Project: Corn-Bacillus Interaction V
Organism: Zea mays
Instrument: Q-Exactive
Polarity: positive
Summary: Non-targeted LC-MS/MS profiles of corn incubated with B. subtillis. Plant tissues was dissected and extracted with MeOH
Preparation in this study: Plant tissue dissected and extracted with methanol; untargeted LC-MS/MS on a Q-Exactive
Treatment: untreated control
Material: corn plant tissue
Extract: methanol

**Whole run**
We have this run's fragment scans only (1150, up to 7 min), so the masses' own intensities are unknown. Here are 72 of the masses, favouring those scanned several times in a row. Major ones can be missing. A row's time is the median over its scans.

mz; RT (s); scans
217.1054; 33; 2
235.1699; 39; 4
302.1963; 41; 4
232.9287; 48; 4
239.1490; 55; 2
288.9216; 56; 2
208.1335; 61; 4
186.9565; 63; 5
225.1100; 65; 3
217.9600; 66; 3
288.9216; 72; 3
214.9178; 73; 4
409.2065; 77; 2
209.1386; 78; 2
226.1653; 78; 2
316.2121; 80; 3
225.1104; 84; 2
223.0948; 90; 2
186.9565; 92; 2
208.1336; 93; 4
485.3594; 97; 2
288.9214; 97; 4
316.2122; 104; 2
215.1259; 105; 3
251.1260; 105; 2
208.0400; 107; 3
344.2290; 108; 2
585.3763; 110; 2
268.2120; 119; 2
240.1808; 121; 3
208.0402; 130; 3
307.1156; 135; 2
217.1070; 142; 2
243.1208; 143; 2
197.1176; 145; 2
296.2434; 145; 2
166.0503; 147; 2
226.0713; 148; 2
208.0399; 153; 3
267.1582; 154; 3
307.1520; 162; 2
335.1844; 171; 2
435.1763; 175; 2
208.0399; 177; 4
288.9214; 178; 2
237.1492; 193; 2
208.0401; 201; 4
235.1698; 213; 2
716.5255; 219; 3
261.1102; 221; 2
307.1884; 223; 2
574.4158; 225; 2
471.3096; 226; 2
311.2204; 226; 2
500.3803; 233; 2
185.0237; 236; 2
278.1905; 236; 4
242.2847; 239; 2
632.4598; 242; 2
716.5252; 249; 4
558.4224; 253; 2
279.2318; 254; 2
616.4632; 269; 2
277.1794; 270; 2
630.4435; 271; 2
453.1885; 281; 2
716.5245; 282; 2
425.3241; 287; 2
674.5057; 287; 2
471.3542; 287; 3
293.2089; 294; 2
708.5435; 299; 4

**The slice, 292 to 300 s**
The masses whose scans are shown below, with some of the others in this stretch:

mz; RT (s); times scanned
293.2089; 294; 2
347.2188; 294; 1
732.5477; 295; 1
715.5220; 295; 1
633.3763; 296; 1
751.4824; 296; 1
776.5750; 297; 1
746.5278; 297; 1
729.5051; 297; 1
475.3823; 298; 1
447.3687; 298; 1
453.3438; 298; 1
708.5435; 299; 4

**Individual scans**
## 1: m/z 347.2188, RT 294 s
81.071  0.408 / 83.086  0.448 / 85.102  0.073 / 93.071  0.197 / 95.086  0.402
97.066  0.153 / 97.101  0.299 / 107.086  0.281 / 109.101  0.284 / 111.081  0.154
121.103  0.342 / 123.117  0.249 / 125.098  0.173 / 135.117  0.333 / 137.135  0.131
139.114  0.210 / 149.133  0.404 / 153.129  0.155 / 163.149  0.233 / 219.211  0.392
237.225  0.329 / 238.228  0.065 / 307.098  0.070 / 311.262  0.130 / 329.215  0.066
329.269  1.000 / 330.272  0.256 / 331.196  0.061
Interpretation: Tentative composition C19H32NaO4+. Another ion of the same compound would help confirm this. Estimated probability 0.62.
Assigned peaks:
- 81.071 = C6H9+
- 83.086 = C6H11+
- 85.102 = C6H13+
- 95.086 = C7H11+
- 97.066 = C6H9O+
- 97.101 = C7H13+
- 107.086 = C8H11+
- 109.101 = C8H13+
- 111.081 = C7H11O+
- 123.117 = C9H15+
- 135.117 = C10H15+
- 149.133 = C11H17+
- 163.149 = C12H19+
- 219.211 = C16H27+

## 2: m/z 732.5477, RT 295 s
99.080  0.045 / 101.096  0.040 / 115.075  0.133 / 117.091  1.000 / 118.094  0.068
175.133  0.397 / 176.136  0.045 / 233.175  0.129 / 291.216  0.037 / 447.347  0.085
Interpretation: [M+NH4]+ of C36H74O13; best candidate, uncertain: PPG (12), CC(O)COC(C)COC(C)COC(C)COC(C)COC(C)COC(C)COC(C)COC(C)COC(C)COC(C)COC(C)CO. Estimated probability 0.68.
Assigned peaks:
- 99.080 = C6H11O+
- 115.075 = C6H11O2+
- 117.091 = C6H13O2+
- 175.133 = C9H19O3+
- 233.175 = C12H25O4+
Chance of each structure for C36H74O13 [M+NH4]+:
- PPG (12), CC(O)COC(C)COC(C)COC(C)COC(C)COC(C)COC(C)COC(C)COC(C)COC(C)COC(C)COC(C)CO: 68%
- OCCCOCCCOCCCOCCCOCCCOCCCOCCCOCCCOCCCOCCCOCCCOCCCO: 5%
- none of these: 27%

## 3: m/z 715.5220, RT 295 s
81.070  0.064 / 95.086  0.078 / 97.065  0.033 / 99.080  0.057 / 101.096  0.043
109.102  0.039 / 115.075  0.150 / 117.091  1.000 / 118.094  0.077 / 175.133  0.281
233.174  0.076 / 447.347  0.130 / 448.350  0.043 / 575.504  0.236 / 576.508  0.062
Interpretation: Appears at about the same time as scan 2, and together they fit one molecule, C36H74O13, as [M+NH4]+ there and [M+H]+ here. [M+H]+ of C36H74O13; best candidate, uncertain: PPG (12), CC(O)COC(C)COC(C)COC(C)COC(C)COC(C)COC(C)COC(C)COC(C)COC(C)COC(C)COC(C)CO. Estimated probability 0.66. Likely class: Organooxygen compounds.
Assigned peaks:
- 81.070 = C6H9+
- 95.086 = C7H11+
- 99.080 = C6H11O+
- 101.096 = C6H13O+
- 115.075 = C6H11O2+
- 117.091 = C6H13O2+
- 175.133 = C9H19O3+
- 233.174 = C12H25O4+
Chance of each structure for C36H74O13 [M+H]+:
- PPG (12), CC(O)COC(C)COC(C)COC(C)COC(C)COC(C)COC(C)COC(C)COC(C)COC(C)COC(C)COC(C)CO: 66%
- none of these: 34%

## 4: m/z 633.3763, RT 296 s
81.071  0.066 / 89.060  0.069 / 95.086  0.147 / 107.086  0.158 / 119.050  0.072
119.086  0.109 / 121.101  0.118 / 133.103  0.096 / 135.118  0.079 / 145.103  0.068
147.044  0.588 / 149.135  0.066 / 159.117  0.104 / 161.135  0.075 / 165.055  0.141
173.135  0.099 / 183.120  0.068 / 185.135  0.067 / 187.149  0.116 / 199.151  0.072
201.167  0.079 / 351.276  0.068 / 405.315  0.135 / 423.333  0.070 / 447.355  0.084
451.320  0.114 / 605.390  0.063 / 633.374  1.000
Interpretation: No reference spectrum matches. No formula scored well. Small ions: 159.117 C12H15+, 121.101 C9H13+, 119.086 C9H11+, 107.086 C8H11+, 95.086 C7H11+, 89.060 C4H9O2+.

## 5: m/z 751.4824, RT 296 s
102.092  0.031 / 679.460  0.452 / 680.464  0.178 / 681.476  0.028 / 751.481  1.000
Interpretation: Likely formula C36H72O14 ([M+Na]+, ion C36H72NaO14+). Another ion of the same compound would help confirm this. Estimated probability 0.79.
Assigned peaks:
- 681.476 = C35H69O12+ (CH3NaO2 lost)
- 751.481 = C36H72NaO14+ precursor

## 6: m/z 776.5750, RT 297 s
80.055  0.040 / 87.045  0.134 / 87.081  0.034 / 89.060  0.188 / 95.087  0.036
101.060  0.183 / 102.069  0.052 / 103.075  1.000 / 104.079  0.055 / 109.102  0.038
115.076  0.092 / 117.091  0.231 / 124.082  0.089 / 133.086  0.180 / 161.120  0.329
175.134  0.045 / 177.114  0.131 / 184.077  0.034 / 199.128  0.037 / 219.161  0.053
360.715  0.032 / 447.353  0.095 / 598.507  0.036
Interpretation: Tentative composition C38H82NO14+. Estimated probability 0.83.
Assigned peaks:
- 87.045 = C4H7O2+
- 89.060 = C4H9O2+
- 101.060 = C5H9O2+
- 103.075 = C5H11O2+
- 115.076 = C6H11O2+
- 117.091 = C6H13O2+
- 133.086 = C6H13O3+
- 161.120 = C11H15N+•
- 177.114 = C11H15NO+•

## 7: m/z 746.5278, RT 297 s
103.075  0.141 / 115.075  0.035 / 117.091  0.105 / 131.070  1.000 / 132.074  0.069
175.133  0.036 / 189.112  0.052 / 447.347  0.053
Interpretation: Appears at about the same time as scan 5, and the two masses fit one molecule, C36H72O14, as [M+Na]+ there and [M+NH4]+ here. The ion is then C36H76NO14+.
Assigned peaks:
- 103.075 = C5H11O2+
- 117.091 = C6H13O2+
- 131.070 = C6H11O3+
- 189.112 = C9H17O4+
Chance of each structure for C36H72O14 [M+NH4]+:
- CC(O)COC(C)COC(C)COC(C)COC(C)COC(C)COC(C)COC(C)COC(C)COC(C)COC(C)COC(C)C(=O)O (in silico): 10%
- CC(O)COC(C)COC(C)COC(C)COC(C)COC(C)COC(C)COC(C)COC(C)COC(C)COC(C)COCCC(=O)O: 5%
- none of these: 85%

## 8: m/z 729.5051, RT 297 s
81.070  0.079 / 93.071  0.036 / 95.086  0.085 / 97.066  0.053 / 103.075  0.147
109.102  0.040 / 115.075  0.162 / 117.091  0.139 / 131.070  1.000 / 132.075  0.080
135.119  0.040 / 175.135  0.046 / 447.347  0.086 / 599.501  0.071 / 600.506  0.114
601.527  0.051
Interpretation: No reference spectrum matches. No formula scored well. Small ions: 131.070 C6H11O3+, 117.091 C6H13O2+, 115.075 C6H11O2+, 103.075 C5H11O2+, 95.086 C7H11+, 81.070 C6H9+.

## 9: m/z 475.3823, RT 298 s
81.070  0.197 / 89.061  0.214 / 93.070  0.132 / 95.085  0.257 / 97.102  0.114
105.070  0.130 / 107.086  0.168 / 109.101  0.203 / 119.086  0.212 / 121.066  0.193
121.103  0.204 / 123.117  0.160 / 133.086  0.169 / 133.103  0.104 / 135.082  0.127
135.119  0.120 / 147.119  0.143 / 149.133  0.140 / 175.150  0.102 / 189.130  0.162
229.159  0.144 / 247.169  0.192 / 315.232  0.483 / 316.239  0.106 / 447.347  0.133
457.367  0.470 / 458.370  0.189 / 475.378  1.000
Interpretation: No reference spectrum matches. No formula scored well. Small ions: 149.133 C11H17+, 133.086 C6H13O3+, 123.117 C9H15+, 119.086 C9H11+, 109.101 C8H13+, 107.086 C8H11+, 105.070 C8H9+, 95.085 C7H11+, 93.070 C7H9+, 81.070 C6H9+. Commonly read as 133.086 (polyethylene glycol unit), though other structures fit.

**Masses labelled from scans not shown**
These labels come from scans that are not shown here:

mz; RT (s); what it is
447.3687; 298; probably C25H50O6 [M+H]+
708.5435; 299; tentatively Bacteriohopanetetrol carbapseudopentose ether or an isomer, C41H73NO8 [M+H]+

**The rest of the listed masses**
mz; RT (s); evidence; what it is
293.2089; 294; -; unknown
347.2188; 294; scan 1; tentatively C19H32NaO4+
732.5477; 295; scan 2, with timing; probably [M+NH4]+ of the molecule that gives 715.5220 (tentatively PPG (12)), usually a lab contaminant
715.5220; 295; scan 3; tentatively PPG (12), C36H74O13 [M+H]+, usually a lab contaminant
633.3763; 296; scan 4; unknown
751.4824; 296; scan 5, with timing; probably [M+Na]+ of the molecule that gives 746.5278 (C36H72O14)
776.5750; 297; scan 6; tentatively C38H82NO14+
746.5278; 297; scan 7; probably C36H72O14 [M+NH4]+
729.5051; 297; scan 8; unknown
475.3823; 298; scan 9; unknown
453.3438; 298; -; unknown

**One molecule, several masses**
- At 295 s, 2 masses probably come from one molecule, tentatively PPG (12) (C36H74O13), usually a lab contaminant: 715.5220 [M+H]+ and 732.5477 [M+NH4]+.
- At 297 s, 2 masses probably come from one molecule, C36H72O14: 746.5278 [M+NH4]+ and 751.4824 [M+Na]+.